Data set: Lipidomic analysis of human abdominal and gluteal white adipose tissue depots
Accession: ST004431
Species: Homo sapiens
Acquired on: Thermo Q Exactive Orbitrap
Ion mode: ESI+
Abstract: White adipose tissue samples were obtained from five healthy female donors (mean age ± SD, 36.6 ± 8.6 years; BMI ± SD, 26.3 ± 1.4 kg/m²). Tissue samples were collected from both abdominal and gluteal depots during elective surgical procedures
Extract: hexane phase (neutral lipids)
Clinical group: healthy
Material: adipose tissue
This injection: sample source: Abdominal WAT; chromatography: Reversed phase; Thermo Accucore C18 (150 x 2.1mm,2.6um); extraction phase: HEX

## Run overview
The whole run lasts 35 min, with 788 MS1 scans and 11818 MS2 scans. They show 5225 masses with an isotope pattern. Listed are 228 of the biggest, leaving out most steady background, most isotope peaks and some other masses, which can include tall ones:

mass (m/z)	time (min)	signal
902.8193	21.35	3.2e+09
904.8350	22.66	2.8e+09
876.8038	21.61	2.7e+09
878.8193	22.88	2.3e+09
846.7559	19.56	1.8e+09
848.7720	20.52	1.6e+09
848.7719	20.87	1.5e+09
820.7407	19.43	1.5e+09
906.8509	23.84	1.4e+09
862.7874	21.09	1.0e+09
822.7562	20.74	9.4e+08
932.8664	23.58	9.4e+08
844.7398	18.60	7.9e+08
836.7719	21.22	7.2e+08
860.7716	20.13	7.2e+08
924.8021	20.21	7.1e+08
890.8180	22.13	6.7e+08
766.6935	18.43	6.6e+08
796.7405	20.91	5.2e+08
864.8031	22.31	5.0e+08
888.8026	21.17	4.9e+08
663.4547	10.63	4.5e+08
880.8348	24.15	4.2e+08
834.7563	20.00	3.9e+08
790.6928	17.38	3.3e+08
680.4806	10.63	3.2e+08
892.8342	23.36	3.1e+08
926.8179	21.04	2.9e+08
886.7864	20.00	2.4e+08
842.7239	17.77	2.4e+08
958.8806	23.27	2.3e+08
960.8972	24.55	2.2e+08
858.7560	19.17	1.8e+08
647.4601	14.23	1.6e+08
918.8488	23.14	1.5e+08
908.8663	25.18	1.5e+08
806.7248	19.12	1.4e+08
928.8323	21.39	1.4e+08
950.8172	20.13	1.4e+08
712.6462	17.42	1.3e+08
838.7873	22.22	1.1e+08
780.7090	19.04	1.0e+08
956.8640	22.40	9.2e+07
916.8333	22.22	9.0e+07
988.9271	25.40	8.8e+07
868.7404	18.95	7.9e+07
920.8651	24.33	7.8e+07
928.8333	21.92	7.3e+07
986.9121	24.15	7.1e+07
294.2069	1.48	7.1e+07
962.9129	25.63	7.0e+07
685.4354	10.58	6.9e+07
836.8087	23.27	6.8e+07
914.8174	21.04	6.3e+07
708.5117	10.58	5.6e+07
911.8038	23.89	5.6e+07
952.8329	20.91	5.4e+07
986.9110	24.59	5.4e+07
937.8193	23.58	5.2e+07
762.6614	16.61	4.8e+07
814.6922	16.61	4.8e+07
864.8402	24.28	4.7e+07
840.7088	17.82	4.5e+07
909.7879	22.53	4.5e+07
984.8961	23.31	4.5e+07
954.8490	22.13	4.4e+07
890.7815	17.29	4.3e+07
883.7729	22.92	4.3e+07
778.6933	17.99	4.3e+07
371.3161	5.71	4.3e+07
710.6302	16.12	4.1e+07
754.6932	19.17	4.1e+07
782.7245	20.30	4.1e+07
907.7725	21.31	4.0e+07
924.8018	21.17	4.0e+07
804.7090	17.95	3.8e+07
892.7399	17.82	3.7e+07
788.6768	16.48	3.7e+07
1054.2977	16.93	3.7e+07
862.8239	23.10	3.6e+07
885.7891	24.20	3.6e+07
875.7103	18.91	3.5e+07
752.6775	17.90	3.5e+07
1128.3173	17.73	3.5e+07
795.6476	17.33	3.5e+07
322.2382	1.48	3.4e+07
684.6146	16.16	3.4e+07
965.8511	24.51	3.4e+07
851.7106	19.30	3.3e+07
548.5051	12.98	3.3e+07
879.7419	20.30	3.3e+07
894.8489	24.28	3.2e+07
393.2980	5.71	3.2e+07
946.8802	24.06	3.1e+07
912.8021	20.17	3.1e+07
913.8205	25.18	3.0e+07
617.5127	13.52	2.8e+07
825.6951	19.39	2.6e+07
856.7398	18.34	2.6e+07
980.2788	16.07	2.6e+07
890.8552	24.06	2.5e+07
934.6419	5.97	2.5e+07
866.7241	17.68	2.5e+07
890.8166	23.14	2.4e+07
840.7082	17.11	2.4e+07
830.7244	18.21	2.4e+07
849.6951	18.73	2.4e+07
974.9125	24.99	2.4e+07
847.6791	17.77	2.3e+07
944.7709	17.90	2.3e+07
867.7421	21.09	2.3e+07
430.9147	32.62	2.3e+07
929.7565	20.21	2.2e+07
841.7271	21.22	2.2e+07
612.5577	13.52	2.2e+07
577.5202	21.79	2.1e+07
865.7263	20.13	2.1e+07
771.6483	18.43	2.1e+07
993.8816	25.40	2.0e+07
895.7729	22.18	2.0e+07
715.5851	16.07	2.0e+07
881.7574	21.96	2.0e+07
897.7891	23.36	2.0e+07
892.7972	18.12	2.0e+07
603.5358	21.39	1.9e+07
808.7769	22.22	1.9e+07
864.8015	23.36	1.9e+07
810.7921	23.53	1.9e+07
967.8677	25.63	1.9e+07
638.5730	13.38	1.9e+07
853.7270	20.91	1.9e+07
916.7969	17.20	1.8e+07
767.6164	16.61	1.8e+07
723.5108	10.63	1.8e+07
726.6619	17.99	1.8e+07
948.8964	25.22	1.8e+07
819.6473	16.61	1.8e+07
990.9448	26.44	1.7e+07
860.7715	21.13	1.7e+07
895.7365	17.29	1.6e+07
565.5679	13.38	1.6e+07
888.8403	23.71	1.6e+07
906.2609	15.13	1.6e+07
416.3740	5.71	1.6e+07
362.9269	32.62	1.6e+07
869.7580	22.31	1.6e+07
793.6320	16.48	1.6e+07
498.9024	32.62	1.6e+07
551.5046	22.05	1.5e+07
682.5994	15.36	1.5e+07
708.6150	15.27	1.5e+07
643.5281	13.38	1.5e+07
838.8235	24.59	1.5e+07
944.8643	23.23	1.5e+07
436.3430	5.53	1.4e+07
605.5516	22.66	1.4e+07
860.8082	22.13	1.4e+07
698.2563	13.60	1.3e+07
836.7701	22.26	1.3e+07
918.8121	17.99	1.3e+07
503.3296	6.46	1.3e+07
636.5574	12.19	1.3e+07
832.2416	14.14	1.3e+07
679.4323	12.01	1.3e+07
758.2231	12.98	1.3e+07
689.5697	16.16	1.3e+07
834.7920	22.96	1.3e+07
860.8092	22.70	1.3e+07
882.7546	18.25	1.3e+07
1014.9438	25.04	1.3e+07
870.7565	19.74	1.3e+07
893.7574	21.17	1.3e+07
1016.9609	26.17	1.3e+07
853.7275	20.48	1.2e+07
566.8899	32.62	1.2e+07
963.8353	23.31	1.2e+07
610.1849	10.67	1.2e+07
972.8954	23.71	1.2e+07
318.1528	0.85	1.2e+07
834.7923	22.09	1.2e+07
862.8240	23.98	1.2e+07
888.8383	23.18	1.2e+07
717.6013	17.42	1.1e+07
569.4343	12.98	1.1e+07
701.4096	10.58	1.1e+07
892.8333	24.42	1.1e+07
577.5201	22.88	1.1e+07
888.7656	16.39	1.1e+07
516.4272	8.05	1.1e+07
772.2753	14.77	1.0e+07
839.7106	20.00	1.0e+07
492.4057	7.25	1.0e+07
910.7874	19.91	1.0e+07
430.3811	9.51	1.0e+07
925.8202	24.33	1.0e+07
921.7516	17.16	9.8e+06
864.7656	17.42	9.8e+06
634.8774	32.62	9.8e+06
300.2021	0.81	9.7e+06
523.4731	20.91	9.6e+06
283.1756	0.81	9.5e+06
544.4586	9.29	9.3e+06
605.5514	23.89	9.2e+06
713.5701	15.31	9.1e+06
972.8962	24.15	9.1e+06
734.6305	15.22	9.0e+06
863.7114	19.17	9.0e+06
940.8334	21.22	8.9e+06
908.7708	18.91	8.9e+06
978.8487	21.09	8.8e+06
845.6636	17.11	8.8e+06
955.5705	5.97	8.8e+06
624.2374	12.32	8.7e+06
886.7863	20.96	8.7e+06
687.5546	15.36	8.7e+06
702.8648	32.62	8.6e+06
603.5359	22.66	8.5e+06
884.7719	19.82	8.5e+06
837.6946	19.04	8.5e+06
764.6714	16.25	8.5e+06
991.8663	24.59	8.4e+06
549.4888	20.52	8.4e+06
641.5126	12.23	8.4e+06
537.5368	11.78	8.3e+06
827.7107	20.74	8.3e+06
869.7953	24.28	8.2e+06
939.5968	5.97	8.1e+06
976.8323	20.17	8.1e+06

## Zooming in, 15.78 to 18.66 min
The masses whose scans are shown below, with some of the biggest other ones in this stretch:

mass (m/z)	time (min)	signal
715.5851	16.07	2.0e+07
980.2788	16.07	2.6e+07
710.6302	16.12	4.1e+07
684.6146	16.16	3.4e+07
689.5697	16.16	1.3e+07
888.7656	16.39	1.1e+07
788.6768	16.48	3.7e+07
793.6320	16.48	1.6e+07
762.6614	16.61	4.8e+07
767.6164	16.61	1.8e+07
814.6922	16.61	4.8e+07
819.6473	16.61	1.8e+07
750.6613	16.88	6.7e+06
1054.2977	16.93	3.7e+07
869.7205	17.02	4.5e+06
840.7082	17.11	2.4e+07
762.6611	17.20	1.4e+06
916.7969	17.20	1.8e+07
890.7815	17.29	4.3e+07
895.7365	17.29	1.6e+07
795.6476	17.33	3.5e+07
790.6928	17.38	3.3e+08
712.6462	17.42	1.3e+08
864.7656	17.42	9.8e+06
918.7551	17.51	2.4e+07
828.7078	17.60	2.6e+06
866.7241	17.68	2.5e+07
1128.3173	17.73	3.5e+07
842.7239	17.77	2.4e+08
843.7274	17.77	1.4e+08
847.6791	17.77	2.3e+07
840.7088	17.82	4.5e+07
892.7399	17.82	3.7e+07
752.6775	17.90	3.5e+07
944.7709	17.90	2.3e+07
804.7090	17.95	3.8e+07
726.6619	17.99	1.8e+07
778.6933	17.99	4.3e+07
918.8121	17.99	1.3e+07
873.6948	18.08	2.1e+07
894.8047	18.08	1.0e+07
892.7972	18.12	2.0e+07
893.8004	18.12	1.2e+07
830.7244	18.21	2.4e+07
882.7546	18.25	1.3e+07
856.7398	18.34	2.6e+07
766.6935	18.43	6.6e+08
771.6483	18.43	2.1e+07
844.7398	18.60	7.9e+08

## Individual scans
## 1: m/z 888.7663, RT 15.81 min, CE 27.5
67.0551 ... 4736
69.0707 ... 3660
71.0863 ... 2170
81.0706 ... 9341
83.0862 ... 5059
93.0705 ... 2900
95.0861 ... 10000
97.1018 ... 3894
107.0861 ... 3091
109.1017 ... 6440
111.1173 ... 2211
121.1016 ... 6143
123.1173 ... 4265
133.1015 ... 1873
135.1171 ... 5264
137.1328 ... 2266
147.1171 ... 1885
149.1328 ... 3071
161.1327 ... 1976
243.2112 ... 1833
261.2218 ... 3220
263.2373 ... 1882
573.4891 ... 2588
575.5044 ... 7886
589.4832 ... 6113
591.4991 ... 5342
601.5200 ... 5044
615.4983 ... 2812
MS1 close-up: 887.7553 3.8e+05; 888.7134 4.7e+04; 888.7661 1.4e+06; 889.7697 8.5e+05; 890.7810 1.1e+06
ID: Peaks explained: 575.5044 C37H67O4+, 109.1017 C8H13+, 95.0861 C7H11+, 81.0706 C6H9+. Best ion formula, uncertain: C55H102NO7+.

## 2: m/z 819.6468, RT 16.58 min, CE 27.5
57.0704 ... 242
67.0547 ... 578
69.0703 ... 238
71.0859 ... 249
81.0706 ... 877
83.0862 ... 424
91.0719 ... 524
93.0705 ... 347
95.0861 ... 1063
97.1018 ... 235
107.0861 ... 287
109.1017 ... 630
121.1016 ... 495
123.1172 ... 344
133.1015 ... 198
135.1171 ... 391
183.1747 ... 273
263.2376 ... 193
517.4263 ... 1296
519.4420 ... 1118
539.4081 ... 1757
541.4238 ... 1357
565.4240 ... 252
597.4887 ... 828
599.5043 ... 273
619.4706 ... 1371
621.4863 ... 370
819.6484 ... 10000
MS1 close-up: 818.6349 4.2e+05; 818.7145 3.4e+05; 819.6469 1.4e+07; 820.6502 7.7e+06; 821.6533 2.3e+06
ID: Best ion formula, uncertain: C51H88NaO6+.

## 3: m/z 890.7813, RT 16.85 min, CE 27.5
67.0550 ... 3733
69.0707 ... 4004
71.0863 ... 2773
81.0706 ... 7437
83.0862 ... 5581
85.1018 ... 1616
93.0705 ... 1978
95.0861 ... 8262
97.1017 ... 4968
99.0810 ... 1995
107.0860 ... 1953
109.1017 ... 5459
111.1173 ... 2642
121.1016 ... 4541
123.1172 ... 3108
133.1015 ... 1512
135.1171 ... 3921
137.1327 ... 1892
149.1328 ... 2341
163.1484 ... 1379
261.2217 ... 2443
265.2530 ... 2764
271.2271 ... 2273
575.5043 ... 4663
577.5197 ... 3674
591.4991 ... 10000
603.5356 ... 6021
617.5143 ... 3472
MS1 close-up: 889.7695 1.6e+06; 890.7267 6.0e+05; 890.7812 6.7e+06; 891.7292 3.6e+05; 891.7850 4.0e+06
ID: Peaks explained: 591.4991 C37H67O5+, 95.0861 C7H11+, 81.0706 C6H9+. Best ion formula, uncertain: C55H104NO7+.

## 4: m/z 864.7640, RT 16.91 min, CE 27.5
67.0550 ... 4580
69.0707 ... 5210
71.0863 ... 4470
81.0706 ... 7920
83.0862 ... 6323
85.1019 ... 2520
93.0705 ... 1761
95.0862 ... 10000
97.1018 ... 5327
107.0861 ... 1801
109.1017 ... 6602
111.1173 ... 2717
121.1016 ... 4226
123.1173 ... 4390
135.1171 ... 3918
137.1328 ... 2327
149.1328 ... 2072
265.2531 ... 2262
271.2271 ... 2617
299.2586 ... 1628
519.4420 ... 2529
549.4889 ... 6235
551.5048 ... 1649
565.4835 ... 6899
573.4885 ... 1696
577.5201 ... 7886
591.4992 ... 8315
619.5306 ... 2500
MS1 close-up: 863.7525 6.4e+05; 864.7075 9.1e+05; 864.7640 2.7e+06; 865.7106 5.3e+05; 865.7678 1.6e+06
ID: Ion formula C53H102NO7+; adduct and structure open. Estimated probability 0.92. Likely class: Glycerolipids.

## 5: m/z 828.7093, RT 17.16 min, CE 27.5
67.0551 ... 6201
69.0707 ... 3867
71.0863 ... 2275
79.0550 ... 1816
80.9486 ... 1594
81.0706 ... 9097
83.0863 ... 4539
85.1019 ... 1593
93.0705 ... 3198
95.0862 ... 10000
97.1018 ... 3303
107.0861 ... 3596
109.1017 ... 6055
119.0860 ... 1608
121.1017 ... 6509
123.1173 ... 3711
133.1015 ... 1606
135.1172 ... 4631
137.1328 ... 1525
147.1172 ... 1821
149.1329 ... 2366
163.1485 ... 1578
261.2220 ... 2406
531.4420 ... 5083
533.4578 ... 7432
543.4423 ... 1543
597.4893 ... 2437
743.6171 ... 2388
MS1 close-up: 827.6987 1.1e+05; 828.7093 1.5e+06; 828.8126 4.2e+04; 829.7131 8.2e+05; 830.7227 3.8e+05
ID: Peaks explained: 533.4578 C34H61O4+, 95.0862 C7H11+, 81.0706 C6H9+. triacylglycerol; TG 49:5; C52H90O6; [M+NH4]+.

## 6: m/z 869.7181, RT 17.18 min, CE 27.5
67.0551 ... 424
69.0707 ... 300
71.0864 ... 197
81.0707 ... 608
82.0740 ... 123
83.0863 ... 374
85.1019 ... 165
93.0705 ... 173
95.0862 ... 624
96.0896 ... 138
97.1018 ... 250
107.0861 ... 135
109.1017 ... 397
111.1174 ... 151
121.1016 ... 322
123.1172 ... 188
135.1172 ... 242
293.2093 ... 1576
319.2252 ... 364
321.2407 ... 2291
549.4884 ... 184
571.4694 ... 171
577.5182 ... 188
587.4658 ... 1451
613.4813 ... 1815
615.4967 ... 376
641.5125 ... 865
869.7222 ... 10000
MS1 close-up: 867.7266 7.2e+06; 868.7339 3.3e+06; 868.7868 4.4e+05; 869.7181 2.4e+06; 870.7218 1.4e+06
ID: Assigned ions: 641.5125 C39H70NaO5+, 613.4813 C37H66NaO5+, 587.4658 C35H64NaO5+, 321.2407 C18H34NaO3+, 293.2093 C16H30NaO3+, 95.0862 C7H11+. Best ion formula, uncertain: C53H98NaO7+.

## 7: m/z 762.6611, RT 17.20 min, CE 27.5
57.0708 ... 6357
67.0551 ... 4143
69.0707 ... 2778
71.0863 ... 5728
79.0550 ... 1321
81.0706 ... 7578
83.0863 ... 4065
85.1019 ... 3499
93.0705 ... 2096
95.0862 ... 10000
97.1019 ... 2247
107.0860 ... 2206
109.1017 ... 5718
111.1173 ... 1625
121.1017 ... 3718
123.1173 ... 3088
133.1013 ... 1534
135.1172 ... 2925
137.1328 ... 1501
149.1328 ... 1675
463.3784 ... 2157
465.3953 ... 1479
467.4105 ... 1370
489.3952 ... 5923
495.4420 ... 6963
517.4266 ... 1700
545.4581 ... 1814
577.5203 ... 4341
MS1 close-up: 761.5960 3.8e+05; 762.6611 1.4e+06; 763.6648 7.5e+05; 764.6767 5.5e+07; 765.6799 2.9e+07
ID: Assigned product ions: 495.4420 C31H59O4+, 489.3952 C31H53O4+, 95.0862 C7H11+, 81.0706 C6H9+, 71.0863 C5H11+, 57.0708 C4H9+. Level 3: TG 44:3 | C47H84O6 | [M+NH4]+.

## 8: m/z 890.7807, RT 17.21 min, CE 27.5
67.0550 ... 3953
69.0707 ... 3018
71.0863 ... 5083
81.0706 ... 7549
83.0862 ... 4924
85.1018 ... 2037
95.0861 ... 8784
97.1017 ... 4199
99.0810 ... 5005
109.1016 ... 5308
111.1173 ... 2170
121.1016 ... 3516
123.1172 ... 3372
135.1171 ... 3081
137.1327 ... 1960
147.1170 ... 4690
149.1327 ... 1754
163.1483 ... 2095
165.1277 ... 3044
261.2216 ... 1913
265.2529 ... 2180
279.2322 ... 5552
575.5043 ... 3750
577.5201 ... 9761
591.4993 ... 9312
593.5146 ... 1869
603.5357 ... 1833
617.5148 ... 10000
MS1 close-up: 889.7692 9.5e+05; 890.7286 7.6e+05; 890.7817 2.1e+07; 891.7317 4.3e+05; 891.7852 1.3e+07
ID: Peaks explained: 617.5148 C39H69O5+, 591.4993 C37H67O5+, 577.5201 C37H69O4+, 279.2322 C18H31O2+, 95.0861 C7H11+, 81.0706 C6H9+. Best ion formula, uncertain: C55H104NO7+.

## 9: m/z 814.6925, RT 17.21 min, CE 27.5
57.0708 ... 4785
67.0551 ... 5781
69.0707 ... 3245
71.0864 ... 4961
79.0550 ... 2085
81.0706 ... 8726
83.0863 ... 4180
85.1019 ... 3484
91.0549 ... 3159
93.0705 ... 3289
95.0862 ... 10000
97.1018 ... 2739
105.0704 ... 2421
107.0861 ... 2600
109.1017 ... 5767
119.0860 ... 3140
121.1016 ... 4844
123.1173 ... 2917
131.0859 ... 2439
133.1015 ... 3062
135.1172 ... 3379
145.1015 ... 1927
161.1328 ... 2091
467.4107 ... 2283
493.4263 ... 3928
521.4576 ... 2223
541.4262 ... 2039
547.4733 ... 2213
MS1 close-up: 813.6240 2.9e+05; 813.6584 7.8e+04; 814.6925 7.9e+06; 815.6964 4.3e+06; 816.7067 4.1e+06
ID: Assigned product ions: 109.1017 C8H13+, 95.0862 C7H11+, 81.0706 C6H9+, 71.0864 C5H11+, 67.0551 C5H7+, 57.0708 C4H9+. Ion C51H92NO6+, likely [M+NH4]+ of C51H88O6; structure open. Estimated probability 0.98. Likely class: Glycerolipids.

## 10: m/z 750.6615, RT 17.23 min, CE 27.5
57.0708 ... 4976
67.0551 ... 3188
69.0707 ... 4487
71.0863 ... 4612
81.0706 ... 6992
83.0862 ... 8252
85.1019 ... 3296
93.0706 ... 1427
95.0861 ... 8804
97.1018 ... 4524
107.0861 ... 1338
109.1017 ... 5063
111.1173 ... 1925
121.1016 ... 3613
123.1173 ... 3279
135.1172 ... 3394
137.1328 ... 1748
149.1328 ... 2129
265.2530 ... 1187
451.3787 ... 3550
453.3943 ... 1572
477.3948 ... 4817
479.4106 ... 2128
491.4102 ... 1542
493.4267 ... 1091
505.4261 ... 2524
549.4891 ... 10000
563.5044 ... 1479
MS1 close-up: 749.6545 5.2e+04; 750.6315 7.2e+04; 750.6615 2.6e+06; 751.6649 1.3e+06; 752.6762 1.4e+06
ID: Fragments: 549.4891 C35H65O4+, 95.0861 C7H11+. Lipid: TG 43:2 (C46H84O6, [M+NH4]+).

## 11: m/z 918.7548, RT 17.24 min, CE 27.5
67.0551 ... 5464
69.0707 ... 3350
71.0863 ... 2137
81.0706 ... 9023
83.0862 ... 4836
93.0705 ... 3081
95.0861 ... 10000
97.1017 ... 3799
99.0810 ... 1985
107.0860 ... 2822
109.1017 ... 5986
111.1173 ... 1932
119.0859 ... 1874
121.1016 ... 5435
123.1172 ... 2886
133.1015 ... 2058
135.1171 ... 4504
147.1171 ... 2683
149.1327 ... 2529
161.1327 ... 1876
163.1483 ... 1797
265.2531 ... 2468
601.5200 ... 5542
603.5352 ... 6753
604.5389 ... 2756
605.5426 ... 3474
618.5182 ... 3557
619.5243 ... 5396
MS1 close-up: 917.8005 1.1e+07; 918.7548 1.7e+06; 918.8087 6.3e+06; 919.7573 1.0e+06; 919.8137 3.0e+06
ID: Fragments: 601.5200 C39H69O4+, 109.1017 C8H13+, 95.0861 C7H11+, 83.0862 C6H11+, 81.0706 C6H9+, 67.0551 C5H7+. Ion formula C59H100NO6+; adduct and structure open. Estimated probability 0.98. Likely class: Glycerolipids.

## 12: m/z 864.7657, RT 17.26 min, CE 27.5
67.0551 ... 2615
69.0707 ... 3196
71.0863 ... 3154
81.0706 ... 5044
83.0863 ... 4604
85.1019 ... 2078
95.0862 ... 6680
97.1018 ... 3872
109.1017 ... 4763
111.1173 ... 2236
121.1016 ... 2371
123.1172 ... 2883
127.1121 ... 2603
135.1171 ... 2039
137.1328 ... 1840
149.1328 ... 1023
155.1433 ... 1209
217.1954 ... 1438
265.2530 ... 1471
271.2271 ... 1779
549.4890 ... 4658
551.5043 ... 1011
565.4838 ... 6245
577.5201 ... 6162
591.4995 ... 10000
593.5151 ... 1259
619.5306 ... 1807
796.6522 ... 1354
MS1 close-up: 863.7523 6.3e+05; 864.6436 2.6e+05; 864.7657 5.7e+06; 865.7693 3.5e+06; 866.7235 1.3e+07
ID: Peaks explained: 591.4995 C37H67O5+, 95.0862 C7H11+. Best ion formula, uncertain: C53H102NO7+.

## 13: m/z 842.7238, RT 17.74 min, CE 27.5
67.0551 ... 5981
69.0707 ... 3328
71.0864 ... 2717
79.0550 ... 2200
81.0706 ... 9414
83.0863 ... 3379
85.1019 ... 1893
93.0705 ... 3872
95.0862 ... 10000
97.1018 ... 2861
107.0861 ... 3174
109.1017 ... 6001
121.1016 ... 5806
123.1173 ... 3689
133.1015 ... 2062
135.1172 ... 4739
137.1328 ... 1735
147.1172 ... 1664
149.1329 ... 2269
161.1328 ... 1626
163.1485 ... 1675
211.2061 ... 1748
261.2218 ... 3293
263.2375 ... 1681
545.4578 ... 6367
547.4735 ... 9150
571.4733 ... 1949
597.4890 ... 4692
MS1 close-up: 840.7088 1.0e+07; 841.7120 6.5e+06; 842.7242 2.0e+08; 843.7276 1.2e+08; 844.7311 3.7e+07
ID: Peaks explained: 547.4735 C35H63O4+, 95.0862 C7H11+, 81.0706 C6H9+. Level 3: TG 50:5 | C53H92O6 | [M+NH4]+.

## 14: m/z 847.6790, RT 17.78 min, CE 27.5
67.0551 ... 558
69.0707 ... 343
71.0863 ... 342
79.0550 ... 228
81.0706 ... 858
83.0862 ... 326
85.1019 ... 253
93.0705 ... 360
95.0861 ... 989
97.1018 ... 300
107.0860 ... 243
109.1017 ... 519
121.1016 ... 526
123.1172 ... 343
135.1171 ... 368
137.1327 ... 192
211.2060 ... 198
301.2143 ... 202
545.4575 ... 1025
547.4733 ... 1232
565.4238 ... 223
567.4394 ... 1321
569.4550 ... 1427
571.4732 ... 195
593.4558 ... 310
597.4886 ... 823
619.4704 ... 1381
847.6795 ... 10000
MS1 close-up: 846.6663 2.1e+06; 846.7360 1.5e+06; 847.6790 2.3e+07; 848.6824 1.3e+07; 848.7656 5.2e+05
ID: Elutes with scan 13, and together they fit one molecule, C53H92O6, as [M+NH4]+ there and [M+Na]+ here. That would make the ion C53H92NaO6+.

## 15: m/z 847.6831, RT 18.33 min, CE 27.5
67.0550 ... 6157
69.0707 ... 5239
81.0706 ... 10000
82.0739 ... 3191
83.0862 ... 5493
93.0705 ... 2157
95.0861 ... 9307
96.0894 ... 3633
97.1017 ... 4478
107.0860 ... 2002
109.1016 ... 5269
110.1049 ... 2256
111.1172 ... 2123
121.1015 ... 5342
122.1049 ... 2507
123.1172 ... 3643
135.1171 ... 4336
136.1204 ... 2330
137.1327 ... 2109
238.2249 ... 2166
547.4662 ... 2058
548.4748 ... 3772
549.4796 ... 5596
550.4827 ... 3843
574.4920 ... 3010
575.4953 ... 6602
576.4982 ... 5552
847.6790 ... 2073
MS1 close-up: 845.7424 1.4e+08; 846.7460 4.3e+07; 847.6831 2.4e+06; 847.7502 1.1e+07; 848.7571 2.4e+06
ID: This mass peaks at the same time as that of scan 13, and the two masses fit one molecule, C53H92O6, as [M+NH4]+ there and [M+Na]+ here. That would make the ion C53H92NaO6+.

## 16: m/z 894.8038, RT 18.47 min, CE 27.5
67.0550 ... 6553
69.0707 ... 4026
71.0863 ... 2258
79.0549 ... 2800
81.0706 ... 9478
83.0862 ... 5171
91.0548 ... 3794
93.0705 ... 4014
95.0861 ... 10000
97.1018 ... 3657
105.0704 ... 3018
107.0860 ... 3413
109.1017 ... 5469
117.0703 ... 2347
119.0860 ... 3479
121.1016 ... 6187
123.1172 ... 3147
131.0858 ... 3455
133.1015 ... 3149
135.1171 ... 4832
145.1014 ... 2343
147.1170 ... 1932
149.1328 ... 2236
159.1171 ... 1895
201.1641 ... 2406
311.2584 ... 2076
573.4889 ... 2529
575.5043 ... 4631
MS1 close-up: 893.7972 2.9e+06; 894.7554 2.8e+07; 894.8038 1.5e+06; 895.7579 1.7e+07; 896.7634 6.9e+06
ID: Best ion formula, uncertain: C55H106NO7+. What was isolated is the M+2 isotope of that ion. Estimated probability 0.62. The spectrum may be mixed.

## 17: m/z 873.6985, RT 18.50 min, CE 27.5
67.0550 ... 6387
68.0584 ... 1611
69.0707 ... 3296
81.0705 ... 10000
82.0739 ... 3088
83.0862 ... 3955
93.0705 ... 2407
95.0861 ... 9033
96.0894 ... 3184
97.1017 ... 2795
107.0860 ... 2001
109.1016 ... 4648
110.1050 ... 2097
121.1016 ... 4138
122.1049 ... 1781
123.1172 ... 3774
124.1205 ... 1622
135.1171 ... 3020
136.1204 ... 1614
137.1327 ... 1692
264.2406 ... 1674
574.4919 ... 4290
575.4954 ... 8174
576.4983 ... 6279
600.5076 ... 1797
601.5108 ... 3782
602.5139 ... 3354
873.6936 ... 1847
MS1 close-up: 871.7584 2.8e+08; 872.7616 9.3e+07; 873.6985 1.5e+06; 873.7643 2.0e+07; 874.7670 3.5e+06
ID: Best ion formula, uncertain: C55H94NaO6+. The spectrum may be mixed.

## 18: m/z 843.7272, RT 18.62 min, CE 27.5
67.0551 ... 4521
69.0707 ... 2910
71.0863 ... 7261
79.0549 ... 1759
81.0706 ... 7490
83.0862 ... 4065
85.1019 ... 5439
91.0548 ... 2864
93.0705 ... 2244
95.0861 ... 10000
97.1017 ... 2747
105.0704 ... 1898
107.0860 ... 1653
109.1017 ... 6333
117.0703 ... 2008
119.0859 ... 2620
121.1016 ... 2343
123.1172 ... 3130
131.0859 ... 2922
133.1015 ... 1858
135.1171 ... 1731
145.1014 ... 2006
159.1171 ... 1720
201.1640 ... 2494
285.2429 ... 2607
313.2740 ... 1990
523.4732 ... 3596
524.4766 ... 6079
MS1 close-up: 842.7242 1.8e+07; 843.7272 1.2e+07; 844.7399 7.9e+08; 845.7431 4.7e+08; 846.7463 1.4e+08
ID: Best ion formula, uncertain: C53H96NO6+.

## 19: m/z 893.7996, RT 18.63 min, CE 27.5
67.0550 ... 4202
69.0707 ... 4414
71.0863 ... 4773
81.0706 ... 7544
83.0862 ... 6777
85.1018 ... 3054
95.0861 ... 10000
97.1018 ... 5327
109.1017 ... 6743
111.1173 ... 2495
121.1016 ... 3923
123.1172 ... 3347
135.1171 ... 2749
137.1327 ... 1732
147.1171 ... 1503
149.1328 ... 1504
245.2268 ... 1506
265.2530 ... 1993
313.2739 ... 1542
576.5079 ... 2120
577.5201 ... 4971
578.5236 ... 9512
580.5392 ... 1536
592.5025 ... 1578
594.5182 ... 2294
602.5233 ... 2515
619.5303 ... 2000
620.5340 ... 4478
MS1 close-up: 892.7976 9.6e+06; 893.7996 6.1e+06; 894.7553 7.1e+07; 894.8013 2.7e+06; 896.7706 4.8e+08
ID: Best ion formula, uncertain: C55H106NO7+.

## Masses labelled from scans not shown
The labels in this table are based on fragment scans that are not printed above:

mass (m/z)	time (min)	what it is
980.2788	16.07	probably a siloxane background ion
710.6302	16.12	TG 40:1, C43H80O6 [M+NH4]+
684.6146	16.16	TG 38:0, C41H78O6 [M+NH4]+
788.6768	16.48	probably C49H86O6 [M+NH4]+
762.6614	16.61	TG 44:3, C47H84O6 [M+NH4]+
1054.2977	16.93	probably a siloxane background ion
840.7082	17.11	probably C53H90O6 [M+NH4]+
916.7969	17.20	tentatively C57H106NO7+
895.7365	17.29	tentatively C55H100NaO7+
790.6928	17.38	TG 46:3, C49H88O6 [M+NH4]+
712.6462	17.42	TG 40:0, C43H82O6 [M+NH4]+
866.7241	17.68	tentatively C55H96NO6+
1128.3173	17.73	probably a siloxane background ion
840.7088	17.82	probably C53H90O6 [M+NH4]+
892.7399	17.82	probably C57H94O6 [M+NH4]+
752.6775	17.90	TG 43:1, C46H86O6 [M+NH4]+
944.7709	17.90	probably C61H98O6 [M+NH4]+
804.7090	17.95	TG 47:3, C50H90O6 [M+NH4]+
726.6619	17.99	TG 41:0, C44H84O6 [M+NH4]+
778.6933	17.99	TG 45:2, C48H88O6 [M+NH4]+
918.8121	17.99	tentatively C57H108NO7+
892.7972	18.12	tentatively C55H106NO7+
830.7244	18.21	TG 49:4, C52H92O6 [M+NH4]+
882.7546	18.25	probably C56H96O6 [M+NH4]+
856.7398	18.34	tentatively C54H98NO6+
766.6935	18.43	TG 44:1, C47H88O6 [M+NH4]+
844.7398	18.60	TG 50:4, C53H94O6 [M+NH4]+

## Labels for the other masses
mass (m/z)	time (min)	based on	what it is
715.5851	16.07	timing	probably [M+Na]+ of the molecule that gives 710.6302 (TG 40:1)
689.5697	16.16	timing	probably [M+Na]+ of the molecule that gives 684.6146 (TG 38:0)
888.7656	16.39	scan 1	tentatively C55H102NO7+
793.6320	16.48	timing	probably [M+Na]+ of the molecule that gives 788.6768 (C49H86O6)
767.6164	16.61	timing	probably [M+Na]+ of the molecule that gives 762.6614 (TG 44:3)
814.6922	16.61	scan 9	probably C51H88O6 [M+NH4]+
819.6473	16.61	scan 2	tentatively C51H88NaO6+
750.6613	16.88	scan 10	TG 43:2, C46H84O6 [M+NH4]+
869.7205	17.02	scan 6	tentatively C53H98NaO7+
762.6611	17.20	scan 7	TG 44:3, C47H84O6 [M+NH4]+
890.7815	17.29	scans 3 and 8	tentatively C55H104NO7+
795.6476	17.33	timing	probably [M+Na]+ of the molecule that gives 790.6928 (TG 46:3)
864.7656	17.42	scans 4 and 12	C53H102NO7+
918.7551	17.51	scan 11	C59H100NO6+
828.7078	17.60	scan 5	TG 49:5, C52H90O6 [M+NH4]+
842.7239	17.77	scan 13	TG 50:5, C53H92O6 [M+NH4]+
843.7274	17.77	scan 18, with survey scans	probably an isotope peak of 842.7239
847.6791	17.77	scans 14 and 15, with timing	probably [M+Na]+ of the molecule that gives 842.7239 (TG 50:5)
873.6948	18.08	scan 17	tentatively C55H94NaO6+ (the spectrum may be mixed)
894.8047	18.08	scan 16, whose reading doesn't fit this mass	unlabelled
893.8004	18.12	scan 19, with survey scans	probably an isotope peak of 892.7972
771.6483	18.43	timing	probably [M+Na]+ of the molecule that gives 766.6935 (TG 44:1)

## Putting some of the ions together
- At 16.12 min, 2 masses probably come from one molecule, TG 40:1 (C43H80O6): 710.6302 [M+NH4]+ and 715.5851 [M+Na]+.
- At 16.16 min, 2 masses probably come from one molecule, TG 38:0 (C41H78O6): 684.6146 [M+NH4]+ and 689.5697 [M+Na]+.
- At 16.48 min, 2 masses probably come from one molecule, C49H86O6: 788.6768 [M+NH4]+ and 793.6320 [M+Na]+.
- At 16.61 min, 2 masses probably come from one molecule, TG 44:3 (C47H84O6): 762.6614 [M+NH4]+ and 767.6164 [M+Na]+.
- At 17.38 min, 2 masses probably come from one molecule, TG 46:3 (C49H88O6): 790.6928 [M+NH4]+ and 795.6476 [M+Na]+.
- At 17.77 min, 2 masses probably come from one molecule, TG 50:5 (C53H92O6): 842.7239 [M+NH4]+ and 847.6791 [M+Na]+.
- At 18.43 min, 2 masses probably come from one molecule, TG 44:1 (C47H88O6): 766.6935 [M+NH4]+ and 771.6483 [M+Na]+.